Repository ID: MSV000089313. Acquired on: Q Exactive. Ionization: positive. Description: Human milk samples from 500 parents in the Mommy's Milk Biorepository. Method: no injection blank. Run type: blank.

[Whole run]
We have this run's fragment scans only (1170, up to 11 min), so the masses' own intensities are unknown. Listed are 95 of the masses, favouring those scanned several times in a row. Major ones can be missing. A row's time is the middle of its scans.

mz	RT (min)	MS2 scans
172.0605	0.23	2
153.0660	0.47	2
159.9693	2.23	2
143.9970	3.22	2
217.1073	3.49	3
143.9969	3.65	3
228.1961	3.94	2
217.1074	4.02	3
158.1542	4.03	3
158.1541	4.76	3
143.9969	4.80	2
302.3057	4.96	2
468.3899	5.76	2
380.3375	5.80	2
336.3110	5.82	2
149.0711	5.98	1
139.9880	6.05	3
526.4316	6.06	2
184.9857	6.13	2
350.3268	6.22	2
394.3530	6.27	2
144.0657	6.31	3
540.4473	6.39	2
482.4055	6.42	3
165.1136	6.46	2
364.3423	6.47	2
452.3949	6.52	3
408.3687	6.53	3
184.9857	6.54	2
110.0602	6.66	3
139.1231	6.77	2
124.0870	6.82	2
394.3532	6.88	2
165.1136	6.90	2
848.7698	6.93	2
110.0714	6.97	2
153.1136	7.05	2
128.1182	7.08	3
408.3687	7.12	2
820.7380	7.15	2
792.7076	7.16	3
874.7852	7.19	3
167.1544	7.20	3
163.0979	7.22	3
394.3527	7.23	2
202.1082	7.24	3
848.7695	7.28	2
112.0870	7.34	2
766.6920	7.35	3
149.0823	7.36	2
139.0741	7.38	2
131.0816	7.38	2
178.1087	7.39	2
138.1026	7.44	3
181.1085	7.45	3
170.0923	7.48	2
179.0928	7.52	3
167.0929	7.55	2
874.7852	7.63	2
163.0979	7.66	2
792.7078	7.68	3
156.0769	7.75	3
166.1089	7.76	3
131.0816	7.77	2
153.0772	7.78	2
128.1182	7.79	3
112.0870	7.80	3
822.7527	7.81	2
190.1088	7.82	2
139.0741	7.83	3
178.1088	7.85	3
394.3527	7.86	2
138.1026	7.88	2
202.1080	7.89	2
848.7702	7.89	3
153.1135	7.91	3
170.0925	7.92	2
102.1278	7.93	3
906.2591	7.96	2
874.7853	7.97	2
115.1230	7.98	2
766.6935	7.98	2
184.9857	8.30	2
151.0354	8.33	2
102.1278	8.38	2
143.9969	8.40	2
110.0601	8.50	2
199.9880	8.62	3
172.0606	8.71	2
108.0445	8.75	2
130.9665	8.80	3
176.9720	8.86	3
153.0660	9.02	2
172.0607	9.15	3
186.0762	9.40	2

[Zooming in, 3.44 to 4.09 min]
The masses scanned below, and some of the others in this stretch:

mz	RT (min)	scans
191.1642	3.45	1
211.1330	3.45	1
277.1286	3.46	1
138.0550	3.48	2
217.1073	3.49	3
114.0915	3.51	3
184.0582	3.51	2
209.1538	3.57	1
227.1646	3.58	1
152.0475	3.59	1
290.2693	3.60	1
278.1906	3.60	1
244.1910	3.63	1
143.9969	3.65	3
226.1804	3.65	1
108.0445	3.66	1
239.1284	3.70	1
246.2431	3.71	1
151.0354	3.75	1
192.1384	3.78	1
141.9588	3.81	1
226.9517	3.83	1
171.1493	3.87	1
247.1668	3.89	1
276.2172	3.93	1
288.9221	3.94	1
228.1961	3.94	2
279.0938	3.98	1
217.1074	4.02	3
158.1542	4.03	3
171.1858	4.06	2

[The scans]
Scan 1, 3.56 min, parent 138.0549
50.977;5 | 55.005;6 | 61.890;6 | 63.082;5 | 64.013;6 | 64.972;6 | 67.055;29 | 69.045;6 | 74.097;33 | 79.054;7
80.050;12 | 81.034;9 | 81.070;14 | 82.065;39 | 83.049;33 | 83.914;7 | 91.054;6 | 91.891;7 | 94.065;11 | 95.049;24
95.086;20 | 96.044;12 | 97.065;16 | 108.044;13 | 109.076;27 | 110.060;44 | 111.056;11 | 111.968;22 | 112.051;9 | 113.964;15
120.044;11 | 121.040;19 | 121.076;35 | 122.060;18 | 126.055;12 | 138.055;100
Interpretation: The ion is C7H8NO2+.

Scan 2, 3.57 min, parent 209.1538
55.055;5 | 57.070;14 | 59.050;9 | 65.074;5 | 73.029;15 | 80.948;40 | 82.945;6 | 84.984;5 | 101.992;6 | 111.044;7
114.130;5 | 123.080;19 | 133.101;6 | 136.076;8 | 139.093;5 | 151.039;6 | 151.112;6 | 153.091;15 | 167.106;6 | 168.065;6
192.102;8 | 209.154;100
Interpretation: C13H21O2+; most likely C13H20O2 as [M+H]+. No structure assigned.
Candidates for C13H20O2 [M+H]+, with the chance of each: 0.32 4-Heptyloxyphenol, CCCCCCCOc1ccc(O)cc1; 0.11 CC(=O)C=CC12OC1(C)CCCC2(C)C; 0.03 1-butoxy-4-propoxybenzene, CCCCOc1ccc(OCCC)cc1; 0.54 other
Peak formulas, by exact mass: m/z 55.055 C4H7+ loss of C9H14O2; m/z 57.070 C4H9+ loss of C9H12O2; m/z 59.050 C3H7O+ loss of C10H14O; m/z 73.029 C3H5O2+ loss of C10H16; m/z 111.044 C6H7O2+ loss of C7H14; m/z 123.080 C8H11O+ loss of C5H10O; m/z 133.101 C10H13+ loss of C3H8O2; m/z 151.112 C10H15O+ loss of C3H6O; m/z 153.091 C9H13O2+ loss of C4H8; m/z 167.106 C10H15O2+ loss of C3H6; m/z 209.154 C13H21O2+ (precursor)

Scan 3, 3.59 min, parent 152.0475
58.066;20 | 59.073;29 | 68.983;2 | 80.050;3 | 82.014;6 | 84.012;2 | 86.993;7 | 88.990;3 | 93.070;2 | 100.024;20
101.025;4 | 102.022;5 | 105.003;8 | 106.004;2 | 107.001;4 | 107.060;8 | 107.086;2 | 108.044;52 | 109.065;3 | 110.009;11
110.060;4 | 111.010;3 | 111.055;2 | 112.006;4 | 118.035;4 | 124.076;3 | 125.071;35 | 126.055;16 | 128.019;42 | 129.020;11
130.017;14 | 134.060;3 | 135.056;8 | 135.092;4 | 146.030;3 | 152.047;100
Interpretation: Fragments with one fitting formula: 108.044 C6H6NO+, 80.050 C5H6N+, 58.066 C3H8N+. No confident formula. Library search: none.

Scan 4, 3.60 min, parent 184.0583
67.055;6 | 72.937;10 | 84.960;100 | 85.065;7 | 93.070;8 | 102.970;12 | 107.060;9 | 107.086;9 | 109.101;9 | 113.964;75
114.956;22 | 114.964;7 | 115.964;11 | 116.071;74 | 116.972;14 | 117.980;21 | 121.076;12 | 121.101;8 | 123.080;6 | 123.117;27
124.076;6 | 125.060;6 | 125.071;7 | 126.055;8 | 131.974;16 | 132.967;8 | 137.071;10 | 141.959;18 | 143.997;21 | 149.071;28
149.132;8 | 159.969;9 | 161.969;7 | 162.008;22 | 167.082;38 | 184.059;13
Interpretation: Tentative composition C6H11NNaO4+. This scan alone may not settle the call. Much of the strong signal is not assigned to this ion.

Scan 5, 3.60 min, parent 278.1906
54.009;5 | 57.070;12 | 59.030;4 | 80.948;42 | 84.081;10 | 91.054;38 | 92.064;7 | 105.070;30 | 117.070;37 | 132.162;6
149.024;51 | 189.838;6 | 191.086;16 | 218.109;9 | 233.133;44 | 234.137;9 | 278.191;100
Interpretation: The ion is C20H24N+.
Peak formulas, by exact mass: m/z 57.070 C4H9+; m/z 84.081 C5H10N+ loss of C15H14; m/z 91.054 C7H7+ loss of C13H17N; m/z 105.070 C8H9+ loss of C12H15N; m/z 117.070 C9H9+ loss of C11H15N; m/z 191.086 C15H11+ loss of C5H13N; m/z 218.109 C17H14+•; m/z 233.133 C18H17+ loss of C2H7N; m/z 278.191 C20H24N+ (precursor)

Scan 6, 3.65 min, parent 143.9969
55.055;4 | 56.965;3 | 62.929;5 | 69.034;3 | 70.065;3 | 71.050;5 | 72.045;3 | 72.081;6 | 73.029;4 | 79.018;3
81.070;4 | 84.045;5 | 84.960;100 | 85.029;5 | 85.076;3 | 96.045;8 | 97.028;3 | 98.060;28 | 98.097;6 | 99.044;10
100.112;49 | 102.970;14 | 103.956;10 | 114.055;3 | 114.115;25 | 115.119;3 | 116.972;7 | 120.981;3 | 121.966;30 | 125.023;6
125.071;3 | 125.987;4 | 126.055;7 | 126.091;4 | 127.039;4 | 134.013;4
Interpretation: Reads as inorganic or metal-containing ion. This scan alone may not settle the call.

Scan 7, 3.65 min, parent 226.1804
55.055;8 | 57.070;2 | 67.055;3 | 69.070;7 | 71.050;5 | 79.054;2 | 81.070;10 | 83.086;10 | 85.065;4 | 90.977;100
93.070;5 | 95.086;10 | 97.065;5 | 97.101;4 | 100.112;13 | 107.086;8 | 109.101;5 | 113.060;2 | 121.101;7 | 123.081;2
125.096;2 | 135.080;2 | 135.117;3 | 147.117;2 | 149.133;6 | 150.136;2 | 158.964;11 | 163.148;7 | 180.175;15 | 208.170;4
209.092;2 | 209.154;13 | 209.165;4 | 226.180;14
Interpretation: Tentative composition C13H24NO2+. Much of the strong signal is not assigned to this ion.

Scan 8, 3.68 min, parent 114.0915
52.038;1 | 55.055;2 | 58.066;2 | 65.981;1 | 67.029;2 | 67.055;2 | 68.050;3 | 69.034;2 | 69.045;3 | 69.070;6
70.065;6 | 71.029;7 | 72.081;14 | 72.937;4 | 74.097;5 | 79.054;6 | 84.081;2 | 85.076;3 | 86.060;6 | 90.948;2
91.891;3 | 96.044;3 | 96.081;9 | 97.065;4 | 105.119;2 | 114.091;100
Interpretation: C6H12NO+; most likely C6H11NO as [M+H]+. No structure assigned.
Candidates for C6H11NO [M+H]+, with the chance of each: 0.08 3-iminohexan-2-one, CCCC(=N)C(C)=O; 0.05 2-Acetylpyrrolidine, CC(=O)C1CCCN1; 0.03 5-iminohexan-2-one, CC(=N)CCC(C)=O; 0.84 other
Peak formulas, by exact mass: m/z 55.055 C4H7+ loss of C2H5NO; m/z 58.066 C3H8N+ loss of C3H4O; m/z 67.055 C5H7+ loss of CH5NO; m/z 68.050 C4H6N+ loss of C2H6O; m/z 69.034 C4H5O+ loss of C2H7N; m/z 69.070 C5H9+ loss of CH3NO; m/z 70.065 C4H8N+ loss of C2H4O; m/z 72.081 C4H10N+ loss of C2H2O; m/z 79.054 C6H7+ loss of H2O + NH3; m/z 84.081 C5H10N+ loss of CH2O; m/z 86.060 C4H8NO+ loss of C2H4; m/z 96.081 C6H10N+ loss of H2O; m/z 97.065 C6H9O+ loss of NH3; m/z 114.091 C6H12NO+ (precursor)

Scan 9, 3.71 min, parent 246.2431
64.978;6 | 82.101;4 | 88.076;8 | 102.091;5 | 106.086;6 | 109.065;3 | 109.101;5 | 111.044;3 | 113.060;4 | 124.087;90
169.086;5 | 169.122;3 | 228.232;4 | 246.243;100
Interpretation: The ion is C14H32NO2+.

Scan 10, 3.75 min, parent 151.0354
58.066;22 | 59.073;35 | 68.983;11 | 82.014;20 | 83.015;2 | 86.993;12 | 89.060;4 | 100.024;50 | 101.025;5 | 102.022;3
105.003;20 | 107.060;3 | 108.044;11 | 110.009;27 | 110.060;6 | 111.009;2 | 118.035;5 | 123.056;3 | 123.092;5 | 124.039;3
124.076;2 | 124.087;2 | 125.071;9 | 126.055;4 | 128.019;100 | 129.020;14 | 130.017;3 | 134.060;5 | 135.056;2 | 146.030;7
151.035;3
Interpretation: Reads as magnesium adduct ion (MgC5H7N2O2+). This scan alone may not settle the call.

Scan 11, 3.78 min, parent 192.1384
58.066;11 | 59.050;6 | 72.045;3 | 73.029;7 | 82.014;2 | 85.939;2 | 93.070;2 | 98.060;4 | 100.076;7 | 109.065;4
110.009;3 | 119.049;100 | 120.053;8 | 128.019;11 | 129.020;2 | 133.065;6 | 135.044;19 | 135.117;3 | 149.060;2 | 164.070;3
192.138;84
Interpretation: Likely DEET, CCN(CC)C(=O)c1cccc(C)c1 (C12H17NO, [M+H]+). Class: Benzene and substituted derivatives.
Candidates for C12H17NO [M+H]+, with the chance of each: 0.88 DEET, CCN(CC)C(=O)c1cccc(C)c1; 0.03 N,N-diethyl-4-methylbenzamide, CCN(CC)C(=O)c1ccc(C)cc1; 0.09 other
Peak formulas, by exact mass: m/z 58.066 C3H8N+ loss of C9H10O; m/z 59.050 C3H7O+ loss of C9H11N; m/z 98.060 C5H8NO+ loss of C7H10; m/z 100.076 C5H10NO+ loss of C7H8; m/z 119.049 C8H7O+ loss of C4H11N; m/z 133.065 C9H9O+ loss of C3H9N; m/z 192.138 C12H18NO+ (precursor)

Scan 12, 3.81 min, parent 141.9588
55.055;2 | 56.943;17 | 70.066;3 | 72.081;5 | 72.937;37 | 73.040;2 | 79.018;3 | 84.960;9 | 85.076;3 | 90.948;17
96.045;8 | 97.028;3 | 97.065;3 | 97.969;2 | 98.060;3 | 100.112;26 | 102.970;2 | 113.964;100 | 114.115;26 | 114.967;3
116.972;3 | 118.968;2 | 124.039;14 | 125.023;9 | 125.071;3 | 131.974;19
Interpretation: Reads as inorganic or metal-containing ion.

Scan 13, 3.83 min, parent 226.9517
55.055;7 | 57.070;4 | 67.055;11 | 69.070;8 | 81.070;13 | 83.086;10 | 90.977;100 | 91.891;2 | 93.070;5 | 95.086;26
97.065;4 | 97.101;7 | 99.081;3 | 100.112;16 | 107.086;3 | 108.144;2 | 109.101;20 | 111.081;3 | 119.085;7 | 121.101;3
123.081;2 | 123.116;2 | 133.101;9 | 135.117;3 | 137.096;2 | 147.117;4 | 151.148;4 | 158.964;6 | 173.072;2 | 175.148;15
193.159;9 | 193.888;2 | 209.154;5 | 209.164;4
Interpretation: Reads as salt cluster ion.

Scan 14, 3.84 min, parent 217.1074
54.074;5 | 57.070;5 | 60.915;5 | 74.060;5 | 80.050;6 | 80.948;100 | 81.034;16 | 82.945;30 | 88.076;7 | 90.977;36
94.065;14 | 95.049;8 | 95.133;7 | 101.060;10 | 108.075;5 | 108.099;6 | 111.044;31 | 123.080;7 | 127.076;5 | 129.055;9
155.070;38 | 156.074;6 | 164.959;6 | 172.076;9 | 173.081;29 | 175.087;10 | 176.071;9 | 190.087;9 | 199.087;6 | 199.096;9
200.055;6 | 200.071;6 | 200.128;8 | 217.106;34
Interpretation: Tentative composition C10H17O5+. The call may need more than this one scan. Much of the strong signal is not assigned to this ion.

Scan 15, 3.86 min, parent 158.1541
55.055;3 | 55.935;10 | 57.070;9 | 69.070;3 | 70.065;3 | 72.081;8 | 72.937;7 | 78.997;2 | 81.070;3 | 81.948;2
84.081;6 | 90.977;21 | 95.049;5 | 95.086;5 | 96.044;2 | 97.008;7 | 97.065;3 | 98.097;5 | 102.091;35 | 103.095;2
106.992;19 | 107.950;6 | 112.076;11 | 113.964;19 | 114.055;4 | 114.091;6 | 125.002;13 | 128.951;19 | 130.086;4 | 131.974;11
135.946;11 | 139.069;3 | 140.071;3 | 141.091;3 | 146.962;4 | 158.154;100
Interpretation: C9H20NO+; most likely C9H19NO as [M+H]+. No structure assigned.

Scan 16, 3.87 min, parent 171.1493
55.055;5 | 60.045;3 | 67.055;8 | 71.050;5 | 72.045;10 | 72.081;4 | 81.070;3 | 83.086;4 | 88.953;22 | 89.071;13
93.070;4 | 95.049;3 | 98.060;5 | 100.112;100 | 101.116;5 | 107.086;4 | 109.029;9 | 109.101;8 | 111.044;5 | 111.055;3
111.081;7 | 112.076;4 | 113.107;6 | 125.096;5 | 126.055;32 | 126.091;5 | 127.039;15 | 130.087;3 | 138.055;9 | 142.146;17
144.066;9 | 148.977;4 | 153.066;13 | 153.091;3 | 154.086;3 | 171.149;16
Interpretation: C9H19N2O+; most likely C9H18N2O as [M+H]+. No structure assigned.
Peak formulas, by exact mass: m/z 55.055 C4H7+ loss of C5H12N2O; m/z 67.055 C5H7+ loss of C4H12N2O; m/z 71.050 C4H7O+ loss of C5H12N2; m/z 72.045 C3H6NO+ loss of C6H13N; m/z 89.071 C3H9N2O+ loss of C6H10; m/z 93.070 C7H9+; m/z 98.060 C5H8NO+ loss of C4H11N; m/z 100.112 C6H14N+ loss of C3H5NO; m/z 109.101 C8H13+ loss of CH6N2O; m/z 111.081 C7H11O+ loss of C2H8N2; m/z 112.076 C6H10NO+ loss of C3H9N; m/z 113.107 C6H13N2+ loss of C3H6O; m/z 125.096 C8H13O+ loss of CH6N2; m/z 126.091 C7H12NO+ loss of C2H7N; m/z 171.149 C9H19N2O+ (precursor)

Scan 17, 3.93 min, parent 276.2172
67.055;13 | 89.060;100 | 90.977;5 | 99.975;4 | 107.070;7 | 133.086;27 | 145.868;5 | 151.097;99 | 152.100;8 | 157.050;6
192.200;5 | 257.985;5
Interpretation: Tentative composition C14H30NO4+.
Candidates for C14H26O4 [M+NH4]+, with the chance of each: 0.17 2-[2-(2-octa-2,7-dienoxyethoxy)ethoxy]ethanol, C=CCCCC=CCOCCOCCOCCO; 0.83 other
Peak formulas, by exact mass: m/z 67.055 C5H7+; m/z 107.070 C4H11O3+ loss of C10H19NO; m/z 151.097 C6H15O4+ loss of C8H15N

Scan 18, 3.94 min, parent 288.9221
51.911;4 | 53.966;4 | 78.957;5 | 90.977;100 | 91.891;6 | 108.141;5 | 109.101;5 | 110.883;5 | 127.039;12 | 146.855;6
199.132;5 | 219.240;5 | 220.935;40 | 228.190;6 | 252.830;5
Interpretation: Reads as inorganic or metal-containing ion.

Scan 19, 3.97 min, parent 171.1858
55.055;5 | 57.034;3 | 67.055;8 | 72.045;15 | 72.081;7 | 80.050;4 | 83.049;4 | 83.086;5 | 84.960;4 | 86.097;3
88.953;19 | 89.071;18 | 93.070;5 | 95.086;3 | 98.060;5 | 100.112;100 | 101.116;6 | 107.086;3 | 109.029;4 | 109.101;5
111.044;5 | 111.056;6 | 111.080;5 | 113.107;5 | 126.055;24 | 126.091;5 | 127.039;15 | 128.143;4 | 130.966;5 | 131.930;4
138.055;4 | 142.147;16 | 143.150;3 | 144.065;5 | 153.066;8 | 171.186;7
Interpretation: C10H23N2+; most likely C10H22N2 as [M+H]+. No structure assigned. This scan alone may not settle the call.
Peak formulas, by exact mass: m/z 55.055 C4H7+ loss of C6H16N2; m/z 67.055 C5H7+; m/z 72.081 C4H10N+ loss of C6H13N; m/z 83.086 C6H11+ loss of C4H12N2; m/z 93.070 C7H9+; m/z 100.112 C6H14N+ loss of C4H9N; m/z 113.107 C6H13N2+ loss of C4H10; m/z 171.186 C10H23N2+ (precursor)

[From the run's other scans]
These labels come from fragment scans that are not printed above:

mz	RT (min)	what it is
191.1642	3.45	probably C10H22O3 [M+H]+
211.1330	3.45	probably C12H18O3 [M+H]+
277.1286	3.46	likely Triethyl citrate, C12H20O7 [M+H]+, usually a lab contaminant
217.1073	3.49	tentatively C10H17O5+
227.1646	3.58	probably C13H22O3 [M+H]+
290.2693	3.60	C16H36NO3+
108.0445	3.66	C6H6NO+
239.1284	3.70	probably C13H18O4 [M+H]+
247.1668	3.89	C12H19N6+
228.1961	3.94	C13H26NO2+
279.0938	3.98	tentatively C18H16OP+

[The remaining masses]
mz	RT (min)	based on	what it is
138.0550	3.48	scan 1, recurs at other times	probably C7H8NO2+ (perhaps background, or a peak's tail)
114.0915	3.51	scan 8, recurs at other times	probably C6H11NO [M+H]+ (perhaps background, or a peak's tail)
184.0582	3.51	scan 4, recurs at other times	tentatively C6H11NNaO4+ (the spectrum may be mixed) (perhaps background, or a peak's tail)
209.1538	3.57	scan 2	probably C13H20O2 [M+H]+
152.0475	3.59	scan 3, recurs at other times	unlabelled (perhaps background, or a peak's tail)
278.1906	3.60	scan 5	C20H24N+
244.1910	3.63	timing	probably [M+NH4]+ of the molecule that gives 227.1646 (C13H22O3)
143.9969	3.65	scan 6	probably an inorganic or metal-containing ion
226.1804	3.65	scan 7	tentatively C13H24NO2+ (the spectrum may be mixed)
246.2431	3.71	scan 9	probably C14H32NO2+
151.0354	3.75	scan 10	probably a magnesium adduct ion
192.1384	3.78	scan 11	likely DEET, C12H17NO [M+H]+
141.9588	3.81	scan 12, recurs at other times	probably an inorganic or metal-containing ion (perhaps background, or a peak's tail)
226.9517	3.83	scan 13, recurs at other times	probably a salt cluster ion (perhaps background, or a peak's tail)
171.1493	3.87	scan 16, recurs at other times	probably C9H18N2O [M+H]+ (perhaps background, or a peak's tail)
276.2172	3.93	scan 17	tentatively C14H30NO4+
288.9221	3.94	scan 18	probably an inorganic or metal-containing ion
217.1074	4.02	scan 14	tentatively C10H17O5+ (the spectrum may be mixed)
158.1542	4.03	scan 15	probably C9H19NO [M+H]+
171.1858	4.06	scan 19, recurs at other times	probably C10H22N2 [M+H]+ (perhaps background, or a peak's tail)

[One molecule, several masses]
- At 3.58 min, 2 masses probably come from one molecule, C13H22O3: 227.1646 [M+H]+ and 244.1910 [M+NH4]+.